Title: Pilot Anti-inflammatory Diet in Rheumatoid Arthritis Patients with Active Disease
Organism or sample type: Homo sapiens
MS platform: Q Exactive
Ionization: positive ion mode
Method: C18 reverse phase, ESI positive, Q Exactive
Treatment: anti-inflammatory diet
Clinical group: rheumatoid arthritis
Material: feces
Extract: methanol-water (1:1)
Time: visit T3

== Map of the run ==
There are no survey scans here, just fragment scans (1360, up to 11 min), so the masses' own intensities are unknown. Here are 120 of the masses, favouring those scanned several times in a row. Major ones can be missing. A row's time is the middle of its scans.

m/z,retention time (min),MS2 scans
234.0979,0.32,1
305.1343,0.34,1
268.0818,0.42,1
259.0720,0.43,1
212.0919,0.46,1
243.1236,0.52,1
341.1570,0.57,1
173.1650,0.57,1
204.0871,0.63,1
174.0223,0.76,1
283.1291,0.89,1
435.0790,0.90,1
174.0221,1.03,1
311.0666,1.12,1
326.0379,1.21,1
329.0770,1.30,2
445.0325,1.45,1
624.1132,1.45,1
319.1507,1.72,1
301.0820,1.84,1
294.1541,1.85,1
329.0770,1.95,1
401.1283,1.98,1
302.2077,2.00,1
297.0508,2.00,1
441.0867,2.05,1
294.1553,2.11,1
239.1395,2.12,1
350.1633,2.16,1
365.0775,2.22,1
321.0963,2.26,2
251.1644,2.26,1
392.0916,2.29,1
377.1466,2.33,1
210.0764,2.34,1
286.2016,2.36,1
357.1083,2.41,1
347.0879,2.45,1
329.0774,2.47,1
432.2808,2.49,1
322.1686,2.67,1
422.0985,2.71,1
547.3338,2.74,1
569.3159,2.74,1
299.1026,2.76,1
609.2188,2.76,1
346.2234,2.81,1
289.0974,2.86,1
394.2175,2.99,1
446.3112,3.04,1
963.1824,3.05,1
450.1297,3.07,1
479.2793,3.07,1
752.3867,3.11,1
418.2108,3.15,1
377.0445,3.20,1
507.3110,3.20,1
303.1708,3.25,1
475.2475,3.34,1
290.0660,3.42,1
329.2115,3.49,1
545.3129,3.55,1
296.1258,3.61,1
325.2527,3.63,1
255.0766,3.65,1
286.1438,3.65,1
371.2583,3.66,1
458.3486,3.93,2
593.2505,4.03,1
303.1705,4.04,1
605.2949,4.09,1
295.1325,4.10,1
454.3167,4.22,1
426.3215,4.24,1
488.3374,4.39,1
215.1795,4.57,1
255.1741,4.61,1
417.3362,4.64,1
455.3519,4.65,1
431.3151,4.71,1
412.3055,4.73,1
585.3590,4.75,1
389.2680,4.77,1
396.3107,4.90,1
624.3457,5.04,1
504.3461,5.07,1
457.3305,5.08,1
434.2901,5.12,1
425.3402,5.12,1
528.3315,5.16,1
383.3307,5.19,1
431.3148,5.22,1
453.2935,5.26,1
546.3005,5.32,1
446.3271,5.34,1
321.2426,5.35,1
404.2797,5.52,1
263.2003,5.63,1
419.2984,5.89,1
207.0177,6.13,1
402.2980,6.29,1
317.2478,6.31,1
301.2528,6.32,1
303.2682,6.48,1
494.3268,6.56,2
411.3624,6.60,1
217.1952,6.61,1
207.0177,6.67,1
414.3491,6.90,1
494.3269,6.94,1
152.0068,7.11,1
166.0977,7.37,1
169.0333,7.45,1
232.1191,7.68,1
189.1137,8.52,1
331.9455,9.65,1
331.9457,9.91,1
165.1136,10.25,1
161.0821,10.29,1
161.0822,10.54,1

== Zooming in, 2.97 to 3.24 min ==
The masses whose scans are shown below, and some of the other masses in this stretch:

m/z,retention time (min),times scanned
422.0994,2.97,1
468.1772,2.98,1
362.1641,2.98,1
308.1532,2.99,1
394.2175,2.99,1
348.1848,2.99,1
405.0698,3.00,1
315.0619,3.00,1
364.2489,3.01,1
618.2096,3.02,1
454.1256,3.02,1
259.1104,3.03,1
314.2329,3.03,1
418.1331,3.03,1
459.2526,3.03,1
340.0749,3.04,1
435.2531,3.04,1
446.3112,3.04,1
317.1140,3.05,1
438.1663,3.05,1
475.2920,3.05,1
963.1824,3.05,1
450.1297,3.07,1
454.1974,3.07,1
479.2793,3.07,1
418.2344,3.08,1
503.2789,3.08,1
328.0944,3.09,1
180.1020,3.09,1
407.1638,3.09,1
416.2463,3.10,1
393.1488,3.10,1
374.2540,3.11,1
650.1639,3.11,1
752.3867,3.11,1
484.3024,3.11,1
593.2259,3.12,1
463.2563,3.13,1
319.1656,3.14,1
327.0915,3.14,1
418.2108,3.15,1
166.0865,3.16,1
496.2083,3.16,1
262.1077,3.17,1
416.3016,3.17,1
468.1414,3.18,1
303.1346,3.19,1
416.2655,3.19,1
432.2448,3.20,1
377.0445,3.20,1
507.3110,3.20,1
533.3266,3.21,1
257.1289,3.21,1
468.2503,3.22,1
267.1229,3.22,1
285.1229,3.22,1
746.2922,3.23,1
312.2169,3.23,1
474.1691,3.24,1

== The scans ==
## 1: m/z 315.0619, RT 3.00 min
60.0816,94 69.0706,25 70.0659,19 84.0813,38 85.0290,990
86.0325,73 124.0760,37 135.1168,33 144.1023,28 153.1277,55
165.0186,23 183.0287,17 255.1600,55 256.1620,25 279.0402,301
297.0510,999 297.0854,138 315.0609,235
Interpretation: Tentative composition C18H12NaO4+. This ion alone may not settle the call.

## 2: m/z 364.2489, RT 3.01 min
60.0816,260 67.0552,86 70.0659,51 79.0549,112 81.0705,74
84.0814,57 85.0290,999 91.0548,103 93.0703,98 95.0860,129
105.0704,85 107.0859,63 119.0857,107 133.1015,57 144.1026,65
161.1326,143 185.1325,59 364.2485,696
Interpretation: Composition C21H34NO4+; not identified further. (p = 1.00). Likely class: Fatty Acyls.
Assigned peaks: m/z 60.0816 C3H10N+ | m/z 67.0552 C5H7+ | m/z 70.0659 C4H8N+ | m/z 79.0549 C6H7+ | m/z 81.0705 C6H9+ | m/z 84.0814 C5H10N+ | m/z 85.0290 C4H5O2+ | m/z 91.0548 C7H7+ | m/z 93.0703 C7H9+ | m/z 95.0860 C7H11+ | m/z 105.0704 C8H9+ | m/z 107.0859 C8H11+ | m/z 119.0857 C9H11+ | m/z 133.1015 C10H13+ | m/z 144.1026 C7H14NO2+ | m/z 161.1326 C12H17+ | m/z 185.1325 C14H17+ | m/z 364.2485 C21H34NO4+ (precursor)

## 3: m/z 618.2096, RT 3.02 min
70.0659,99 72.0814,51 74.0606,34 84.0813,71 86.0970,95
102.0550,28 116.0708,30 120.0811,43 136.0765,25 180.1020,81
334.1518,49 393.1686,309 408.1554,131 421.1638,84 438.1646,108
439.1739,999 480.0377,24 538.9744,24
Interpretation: Low-mass fragments fit 86.0970 C5H12N+, 84.0813 C5H10N+, 72.0814 C4H10N+, 70.0659 C4H8N+. No confident formula. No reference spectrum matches.

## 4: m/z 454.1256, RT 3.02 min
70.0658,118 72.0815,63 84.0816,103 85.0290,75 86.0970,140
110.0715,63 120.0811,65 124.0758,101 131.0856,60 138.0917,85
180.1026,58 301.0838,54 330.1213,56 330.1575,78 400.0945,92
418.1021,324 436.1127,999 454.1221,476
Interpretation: Low-mass fragments fit 138.0917 C8H12NO+, 131.0856 C10H11+, 124.0758 C7H10NO+, 120.0811 C8H10N+, 110.0715 C5H8N3+, 86.0970 C5H12N+, 85.0290 C4H5O2+, 84.0816 C5H10N+, 72.0815 C4H10N+, 70.0658 C4H8N+. No confident formula. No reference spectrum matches.

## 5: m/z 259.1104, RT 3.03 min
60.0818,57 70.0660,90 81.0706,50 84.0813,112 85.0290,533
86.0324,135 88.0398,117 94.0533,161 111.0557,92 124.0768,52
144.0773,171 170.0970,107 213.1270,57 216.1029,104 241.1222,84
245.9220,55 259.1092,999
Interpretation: Low-mass fragments fit 111.0557 C5H7N2O+, 88.0398 C3H6NO2+, 85.0290 C4H5O2+, 84.0813 C5H10N+, 81.0706 C6H9+. Possible markers: 85.0290 (the acylcarnitine marker), 84.0813 (lysine or pipecolate immonium). No confident formula. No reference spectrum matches.

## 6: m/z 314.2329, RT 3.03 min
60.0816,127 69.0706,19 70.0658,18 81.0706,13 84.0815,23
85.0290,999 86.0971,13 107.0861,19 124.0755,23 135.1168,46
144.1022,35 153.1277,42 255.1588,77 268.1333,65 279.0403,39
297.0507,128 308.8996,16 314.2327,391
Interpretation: Level 3: CAR 10:1 | C17H31NO4 | [M+H]+.
Assigned peaks: m/z 60.0816 C3H10N+ | m/z 85.0290 C4H5O2+ | m/z 135.1168 C10H15+ | m/z 153.1277 C10H17O+ | m/z 255.1588 C14H23O4+ | m/z 314.2327 C17H32NO4+ (precursor)

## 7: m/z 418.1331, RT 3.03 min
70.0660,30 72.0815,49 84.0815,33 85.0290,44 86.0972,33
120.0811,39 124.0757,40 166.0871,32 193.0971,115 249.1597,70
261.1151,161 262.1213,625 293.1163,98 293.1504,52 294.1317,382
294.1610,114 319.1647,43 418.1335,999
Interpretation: Low-mass fragments fit 166.0871 C9H12NO2+, 124.0757 C7H10NO+, 120.0811 C8H10N+, 86.0972 C5H12N+, 85.0290 C4H5O2+, 84.0815 C5H10N+, 72.0815 C4H10N+. No confident formula. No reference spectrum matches.

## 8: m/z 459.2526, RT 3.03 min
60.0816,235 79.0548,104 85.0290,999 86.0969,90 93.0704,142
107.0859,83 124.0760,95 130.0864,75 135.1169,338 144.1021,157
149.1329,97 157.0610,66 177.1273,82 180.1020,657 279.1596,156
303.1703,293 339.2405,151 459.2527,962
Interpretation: Low-mass fragments fit 157.0610 C6H9N2O3+, 149.1329 C11H17+, 144.1021 C7H14NO2+, 135.1169 C10H15+, 130.0864 C6H12NO2+, 124.0760 C7H10NO+, 107.0859 C8H11+, 93.0704 C7H9+, 86.0969 C5H12N+, 85.0290 C4H5O2+, 79.0548 C6H7+. Possible markers: 85.0290 (the acylcarnitine marker). Tentative formulas, best first: C22H39N2O6S+ 0.18. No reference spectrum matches.

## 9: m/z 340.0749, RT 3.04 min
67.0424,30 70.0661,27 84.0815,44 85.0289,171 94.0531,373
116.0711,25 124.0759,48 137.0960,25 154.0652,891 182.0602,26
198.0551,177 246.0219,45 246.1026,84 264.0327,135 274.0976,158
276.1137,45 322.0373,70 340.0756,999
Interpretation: Likely formula C17H13N3O3S ([M+H]+, ion C17H14N3O3S+). (p = 0.90).
Possible structures for C17H13N3O3S [M+H]+ (probability): 1-methyl-2-oxo-N-(2-pyridinyl)-6-benzo[cd]indolesulfonamide, CN1C(=O)c2cccc3c(S(=O)(=O)Nc4ccccn4)ccc1c23 0.46 | something else 0.54
Assigned peaks: m/z 85.0289 C4H5O2+ | m/z 94.0531 C5H6N2+• | m/z 198.0551 C12H8NO2+ | m/z 246.0219 C12H8NO3S+ | m/z 246.1026 C16H12N3+ | m/z 274.0976 C17H12N3O+ | m/z 276.1137 C17H14N3O+ | m/z 340.0756 C17H14N3O3S+ (precursor)

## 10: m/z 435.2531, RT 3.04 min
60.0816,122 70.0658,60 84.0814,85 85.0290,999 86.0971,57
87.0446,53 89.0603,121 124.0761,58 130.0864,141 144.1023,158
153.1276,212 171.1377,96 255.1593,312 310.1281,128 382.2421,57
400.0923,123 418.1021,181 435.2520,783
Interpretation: Low-mass fragments fit 153.1276 C10H17O+, 144.1023 C7H14NO2+, 130.0864 C6H12NO2+, 124.0761 C7H10NO+, 89.0603 C4H9O2+, 87.0446 C4H7O2+, 86.0971 C5H12N+, 85.0290 C4H5O2+, 84.0814 C5H10N+, 70.0658 C4H8N+, 60.0816 C3H10N+. Possible markers: 85.0290 (the acylcarnitine marker). Tentative formulas, best first: C20H39N2O6S+ 0.08. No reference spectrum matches.

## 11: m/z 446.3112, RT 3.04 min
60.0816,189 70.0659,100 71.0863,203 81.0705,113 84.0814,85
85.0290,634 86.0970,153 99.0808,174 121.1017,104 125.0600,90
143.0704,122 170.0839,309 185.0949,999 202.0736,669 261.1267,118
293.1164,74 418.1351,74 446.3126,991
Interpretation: Low-mass fragments fit 143.0704 C7H11O3+, 125.0600 C7H9O2+, 121.1017 C9H13+, 99.0808 C6H11O+, 86.0970 C5H12N+, 85.0290 C4H5O2+, 84.0814 C5H10N+, 81.0705 C6H9+, 71.0863 C5H11+, 70.0659 C4H8N+. Possible markers: 86.0970 (leucine or isoleucine immonium), 85.0290 (the acylcarnitine marker). No confident formula. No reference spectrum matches.

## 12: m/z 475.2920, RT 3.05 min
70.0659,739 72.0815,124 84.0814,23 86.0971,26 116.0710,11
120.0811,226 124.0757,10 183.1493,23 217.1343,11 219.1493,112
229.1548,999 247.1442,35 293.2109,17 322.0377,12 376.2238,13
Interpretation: Composition C25H39N4O5+; not identified further. (p = 1.00). Likely class: Polypeptides.
Assigned peaks: m/z 70.0659 C4H8N+ | m/z 72.0815 C4H10N+ | m/z 120.0811 C8H10N+ | m/z 219.1493 C13H19N2O+ | m/z 229.1548 C11H21N2O3+

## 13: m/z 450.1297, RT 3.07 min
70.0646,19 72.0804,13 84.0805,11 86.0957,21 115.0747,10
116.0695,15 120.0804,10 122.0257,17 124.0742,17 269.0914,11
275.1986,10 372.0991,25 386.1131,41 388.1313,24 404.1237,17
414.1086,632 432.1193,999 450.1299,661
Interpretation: C23H20N3O7+ fits the precursor's mass; [M+H]+ of C23H19N3O7. Structure not assigned.
Assigned peaks: m/z 386.1131 C22H16N3O4+ | m/z 414.1086 C23H16N3O5+ | m/z 432.1193 C23H18N3O6+ | m/z 450.1299 C23H20N3O7+ (precursor)

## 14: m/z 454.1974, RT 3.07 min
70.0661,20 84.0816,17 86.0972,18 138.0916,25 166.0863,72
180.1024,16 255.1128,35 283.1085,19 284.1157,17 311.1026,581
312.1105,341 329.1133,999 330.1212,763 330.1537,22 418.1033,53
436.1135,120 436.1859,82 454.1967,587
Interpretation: Formula only (level 4): C24H27N3O6, [M+H]+.
Assigned peaks: m/z 166.0863 C9H12NO2+ | m/z 311.1026 C17H15N2O4+ | m/z 312.1105 C17H16N2O4+• | m/z 329.1133 C17H17N2O5+ | m/z 330.1212 C17H18N2O5+• | m/z 436.1859 C24H26N3O5+ | m/z 454.1967 C24H28N3O6+ (precursor)

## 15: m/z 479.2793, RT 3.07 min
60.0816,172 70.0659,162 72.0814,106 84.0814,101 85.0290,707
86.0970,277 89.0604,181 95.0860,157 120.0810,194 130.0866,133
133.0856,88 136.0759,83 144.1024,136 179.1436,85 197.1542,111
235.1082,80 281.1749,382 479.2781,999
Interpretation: Low-mass fragments fit 144.1024 C7H14NO2+, 136.0759 C8H10NO+, 130.0866 C6H12NO2+, 120.0810 C8H10N+, 95.0860 C7H11+, 89.0604 C4H9O2+, 86.0970 C5H12N+, 85.0290 C4H5O2+, 84.0814 C5H10N+, 72.0814 C4H10N+, 70.0659 C4H8N+. Possible markers: 120.0810 (phenylalanine immonium), 89.0604 (polyethylene glycol unit), 86.0970 (leucine or isoleucine immonium). No confident formula. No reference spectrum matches.

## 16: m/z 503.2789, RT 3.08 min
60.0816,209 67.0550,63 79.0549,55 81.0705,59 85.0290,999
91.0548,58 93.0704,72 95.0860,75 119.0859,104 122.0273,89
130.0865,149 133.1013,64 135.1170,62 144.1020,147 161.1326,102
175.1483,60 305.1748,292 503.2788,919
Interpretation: Low-mass fragments fit 161.1326 C12H17+, 144.1020 C7H14NO2+, 135.1170 C10H15+, 133.1013 C10H13+, 130.0865 C6H12NO2+, 119.0859 C9H11+, 95.0860 C7H11+, 93.0704 C7H9+, 91.0548 C7H7+, 85.0290 C4H5O2+, 81.0705 C6H9+, 79.0549 C6H7+, 67.0550 C5H7+. Possible markers: 85.0290 (the acylcarnitine marker). Tentative formulas, best first: C24H43N2O7S+ 0.18. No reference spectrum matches.

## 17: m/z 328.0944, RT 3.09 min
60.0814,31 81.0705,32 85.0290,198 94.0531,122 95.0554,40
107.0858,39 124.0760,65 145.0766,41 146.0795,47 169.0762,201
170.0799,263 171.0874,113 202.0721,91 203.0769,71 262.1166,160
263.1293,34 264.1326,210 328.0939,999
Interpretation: Likely formula C16H14N4O2S ([M+H]+, ion C16H15N4O2S+). The selected precursor is its M+1 isotope peak. (p = 0.80)

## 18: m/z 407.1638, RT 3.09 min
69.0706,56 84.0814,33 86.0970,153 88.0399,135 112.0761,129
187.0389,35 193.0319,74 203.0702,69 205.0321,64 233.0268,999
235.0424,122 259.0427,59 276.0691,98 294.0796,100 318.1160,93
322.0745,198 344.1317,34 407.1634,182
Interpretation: Likely formula C20H26N2O5S ([M+H]+, ion C20H27N2O5S+). (p = 0.96). Likely class: Carboxylic acids and derivatives.
Assigned peaks: m/z 69.0706 C5H9+ | m/z 86.0970 C5H12N+ | m/z 88.0399 C3H6NO2+ | m/z 112.0761 C6H10NO+ | m/z 193.0319 C10H9O2S+ | m/z 203.0702 C12H11O3+ | m/z 205.0321 C11H9O2S+ | m/z 233.0268 C12H9O3S+ | m/z 235.0424 C12H11O3S+ | m/z 259.0427 C14H11O3S+ | m/z 276.0691 C14H14NO3S+ | m/z 294.0796 C14H16NO4S+ | m/z 318.1160 C17H20NO3S+ | m/z 322.0745 C15H16NO5S+ | m/z 407.1634 C20H27N2O5S+ (precursor)

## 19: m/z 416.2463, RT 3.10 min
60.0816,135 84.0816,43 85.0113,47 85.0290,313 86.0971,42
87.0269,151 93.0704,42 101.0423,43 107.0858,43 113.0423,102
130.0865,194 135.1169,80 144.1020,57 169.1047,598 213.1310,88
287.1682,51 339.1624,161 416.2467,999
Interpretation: Tentative formulas, best first: C21H38NO5S+ 0.80. If right, neutral C21H37NO5S, [M+H]+. Under C21H38NO5S+: peaks explained: 339.1624 C18H27O4S+, 287.1682 C15H27O3S+, 213.1310 C12H21OS+, 169.1047 C10H17S+, 144.1020 C7H14NO2+, 135.1169 C10H15+, 130.0865 C6H12NO2+, 113.0423 C6H9S+, 107.0858 C8H11+, 101.0423 C5H9S+, 93.0704 C7H9+, 87.0269 C4H7S+, 86.0971 C5H12N+, 85.0290 C4H5O2+, 85.0113 C4H5S+, 84.0816 C5H10N+, 60.0816 C3H10N+. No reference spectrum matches.

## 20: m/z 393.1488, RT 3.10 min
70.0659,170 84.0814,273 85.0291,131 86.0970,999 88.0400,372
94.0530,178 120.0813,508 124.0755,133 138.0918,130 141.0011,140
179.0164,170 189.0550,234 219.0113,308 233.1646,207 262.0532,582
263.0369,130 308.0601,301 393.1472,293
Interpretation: Low-mass fragments fit 138.0918 C8H12NO+, 120.0813 C8H10N+, 88.0400 C3H6NO2+, 86.0970 C5H12N+, 85.0291 C4H5O2+, 84.0814 C5H10N+, 70.0659 C4H8N+. Possible markers: 120.0813 (phenylalanine immonium), 86.0970 (leucine or isoleucine immonium), 84.0814 (lysine or pipecolate immonium). Tentative formulas, best first: C19H25N2O5S+ 0.13. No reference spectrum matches.

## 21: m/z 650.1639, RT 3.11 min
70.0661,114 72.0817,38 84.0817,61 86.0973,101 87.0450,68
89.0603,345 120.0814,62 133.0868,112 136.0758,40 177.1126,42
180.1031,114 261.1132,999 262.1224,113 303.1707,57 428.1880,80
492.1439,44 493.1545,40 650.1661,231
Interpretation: Low-mass fragments fit 133.0868 C6H13O3+, 120.0814 C8H10N+, 89.0603 C4H9O2+, 86.0973 C5H12N+. Possible markers: 89.0603 (polyethylene glycol unit). No confident formula. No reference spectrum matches.

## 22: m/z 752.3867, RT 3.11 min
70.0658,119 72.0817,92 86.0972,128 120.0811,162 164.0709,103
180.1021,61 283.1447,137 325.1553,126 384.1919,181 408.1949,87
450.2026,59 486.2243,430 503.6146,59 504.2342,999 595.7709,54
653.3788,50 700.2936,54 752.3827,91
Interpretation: Low-mass fragments fit 120.0811 C8H10N+, 86.0972 C5H12N+, 70.0658 C4H8N+. Possible markers: 120.0811 (phenylalanine immonium). No confident formula. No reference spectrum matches.

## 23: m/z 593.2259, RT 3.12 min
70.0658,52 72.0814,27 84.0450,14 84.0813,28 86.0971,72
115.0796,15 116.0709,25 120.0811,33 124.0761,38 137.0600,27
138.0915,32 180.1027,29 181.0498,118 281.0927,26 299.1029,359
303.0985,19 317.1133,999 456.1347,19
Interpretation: Low-mass fragments fit 86.0971 C5H12N+, 70.0658 C4H8N+. No confident formula. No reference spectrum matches.

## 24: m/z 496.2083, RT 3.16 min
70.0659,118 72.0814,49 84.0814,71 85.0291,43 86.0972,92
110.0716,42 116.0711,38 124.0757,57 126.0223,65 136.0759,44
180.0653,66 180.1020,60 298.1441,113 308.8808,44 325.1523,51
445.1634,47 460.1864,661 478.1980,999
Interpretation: Tentative composition C26H30N3O7+. A better scan would help confirm this. (p = 0.61).
Assigned peaks: m/z 70.0659 C4H8N+ | m/z 72.0814 C4H10N+ | m/z 84.0814 C5H10N+ | m/z 85.0291 C4H5O2+ | m/z 86.0972 C5H12N+ | m/z 110.0716 C5H8N3+ | m/z 124.0757 C7H10NO+ | m/z 136.0759 C8H10NO+ | m/z 180.0653 C9H10NO3+ | m/z 180.1020 C10H14NO2+ | m/z 298.1441 C18H20NO3+ | m/z 460.1864 C26H26N3O5+ | m/z 478.1980 C26H28N3O6+

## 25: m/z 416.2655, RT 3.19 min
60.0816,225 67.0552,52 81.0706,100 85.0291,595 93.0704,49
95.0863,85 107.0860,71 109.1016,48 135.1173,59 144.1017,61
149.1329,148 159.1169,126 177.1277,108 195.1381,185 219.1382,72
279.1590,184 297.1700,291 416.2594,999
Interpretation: Low-mass fragments fit 159.1169 C12H15+, 149.1329 C11H17+, 135.1173 C10H15+, 109.1016 C8H13+, 107.0860 C8H11+, 95.0863 C7H11+, 93.0704 C7H9+, 85.0291 C4H5O2+, 81.0706 C6H9+. Possible markers: 85.0291 (the acylcarnitine marker). No confident formula. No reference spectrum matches.

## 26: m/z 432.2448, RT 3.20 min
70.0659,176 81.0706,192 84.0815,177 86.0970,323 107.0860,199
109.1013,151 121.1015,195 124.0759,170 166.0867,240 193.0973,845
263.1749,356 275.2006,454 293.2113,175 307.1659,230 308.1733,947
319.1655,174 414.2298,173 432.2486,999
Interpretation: Low-mass fragments fit 124.0759 C7H10NO+, 121.1015 C9H13+, 109.1013 C8H13+, 107.0860 C8H11+, 86.0970 C5H12N+, 84.0815 C5H10N+, 81.0706 C6H9+, 70.0659 C4H8N+. Possible markers: 86.0970 (leucine or isoleucine immonium), 84.0815 (lysine or pipecolate immonium), 70.0659 (proline immonium). No confident formula. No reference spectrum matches.

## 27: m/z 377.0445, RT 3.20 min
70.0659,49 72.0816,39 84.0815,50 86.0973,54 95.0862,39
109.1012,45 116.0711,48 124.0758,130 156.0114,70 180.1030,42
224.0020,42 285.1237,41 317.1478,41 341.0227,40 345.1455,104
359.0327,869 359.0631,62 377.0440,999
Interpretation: Low-mass fragments fit 124.0758 C7H10NO+, 116.0711 C5H10NO2+, 109.1012 C8H13+, 84.0815 C5H10N+, 70.0659 C4H8N+. Tentative formulas, best first: C16H13N2O7S+ 0.30. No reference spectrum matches.

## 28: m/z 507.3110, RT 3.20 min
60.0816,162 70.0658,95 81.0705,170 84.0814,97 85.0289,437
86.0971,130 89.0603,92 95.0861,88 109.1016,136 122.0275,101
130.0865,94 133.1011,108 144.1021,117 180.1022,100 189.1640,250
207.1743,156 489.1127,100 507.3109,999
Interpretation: Low-mass fragments fit 144.1021 C7H14NO2+, 133.1011 C10H13+, 130.0865 C6H12NO2+, 109.1016 C8H13+, 95.0861 C7H11+, 89.0603 C4H9O2+, 86.0971 C5H12N+, 85.0289 C4H5O2+, 84.0814 C5H10N+, 81.0705 C6H9+, 70.0658 C4H8N+. Possible markers: 89.0603 (polyethylene glycol unit), 86.0971 (leucine or isoleucine immonium), 85.0289 (the acylcarnitine marker). No confident formula. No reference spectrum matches.

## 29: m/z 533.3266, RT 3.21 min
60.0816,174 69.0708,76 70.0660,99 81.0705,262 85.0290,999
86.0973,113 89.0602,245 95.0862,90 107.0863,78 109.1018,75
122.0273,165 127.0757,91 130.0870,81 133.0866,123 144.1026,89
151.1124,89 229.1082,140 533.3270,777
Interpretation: Low-mass fragments fit 151.1124 C10H15O+, 144.1026 C7H14NO2+, 133.0866 C6H13O3+, 130.0870 C6H12NO2+, 127.0757 C7H11O2+, 109.1018 C8H13+, 107.0863 C8H11+, 95.0862 C7H11+, 89.0602 C4H9O2+, 86.0973 C5H12N+, 85.0290 C4H5O2+, 81.0705 C6H9+. Possible markers: 89.0602 (polyethylene glycol unit), 85.0290 (the acylcarnitine marker). Tentative formulas, best first: C26H49N2O7S+ 0.14. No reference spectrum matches.

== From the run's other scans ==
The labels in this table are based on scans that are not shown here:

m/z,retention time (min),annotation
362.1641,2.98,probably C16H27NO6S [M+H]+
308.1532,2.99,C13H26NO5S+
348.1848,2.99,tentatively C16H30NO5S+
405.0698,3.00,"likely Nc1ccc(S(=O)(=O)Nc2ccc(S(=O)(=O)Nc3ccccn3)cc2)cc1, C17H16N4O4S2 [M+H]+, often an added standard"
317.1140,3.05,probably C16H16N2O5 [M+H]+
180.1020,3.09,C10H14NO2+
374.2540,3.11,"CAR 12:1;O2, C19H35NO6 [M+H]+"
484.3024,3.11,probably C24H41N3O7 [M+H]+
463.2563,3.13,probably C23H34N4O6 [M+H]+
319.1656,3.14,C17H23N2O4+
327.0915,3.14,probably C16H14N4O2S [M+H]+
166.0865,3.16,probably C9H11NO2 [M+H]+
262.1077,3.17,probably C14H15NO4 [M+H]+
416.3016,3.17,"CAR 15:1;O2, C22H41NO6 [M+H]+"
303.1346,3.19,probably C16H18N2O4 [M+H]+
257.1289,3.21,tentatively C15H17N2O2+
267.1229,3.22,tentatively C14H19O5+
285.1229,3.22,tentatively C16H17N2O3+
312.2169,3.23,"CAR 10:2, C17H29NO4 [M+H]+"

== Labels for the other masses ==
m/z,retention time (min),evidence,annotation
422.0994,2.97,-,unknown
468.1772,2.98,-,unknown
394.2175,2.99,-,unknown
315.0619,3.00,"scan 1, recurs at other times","tentatively C18H12NaO4+ (perhaps background, or a peak's tail)"
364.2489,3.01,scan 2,C21H34NO4+
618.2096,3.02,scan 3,unknown
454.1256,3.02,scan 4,unknown
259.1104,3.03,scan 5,unknown
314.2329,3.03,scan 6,"CAR 10:1, C17H31NO4 [M+H]+"
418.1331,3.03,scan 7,unknown
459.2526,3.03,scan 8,unknown
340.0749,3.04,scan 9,probably C17H13N3O3S [M+H]+
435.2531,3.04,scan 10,unknown
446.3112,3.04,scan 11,unknown
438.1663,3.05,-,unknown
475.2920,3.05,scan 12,C25H39N4O5+
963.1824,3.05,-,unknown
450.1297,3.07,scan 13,probably C23H19N3O7 [M+H]+
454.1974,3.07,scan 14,probably C24H27N3O6 [M+H]+
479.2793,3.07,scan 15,unknown
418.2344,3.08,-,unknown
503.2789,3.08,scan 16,unknown
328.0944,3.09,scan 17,perhaps an isotope peak of C16H15N4O2S+
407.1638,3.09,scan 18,probably C20H26N2O5S [M+H]+
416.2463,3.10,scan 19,unknown
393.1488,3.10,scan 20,unknown
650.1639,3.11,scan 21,unknown
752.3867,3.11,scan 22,unknown
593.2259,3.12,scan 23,unknown
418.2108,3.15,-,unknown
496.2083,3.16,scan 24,tentatively C26H30N3O7+
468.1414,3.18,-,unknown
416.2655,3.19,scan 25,unknown
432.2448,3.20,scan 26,unknown
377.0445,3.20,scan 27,unknown
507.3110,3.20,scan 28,unknown
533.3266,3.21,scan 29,unknown
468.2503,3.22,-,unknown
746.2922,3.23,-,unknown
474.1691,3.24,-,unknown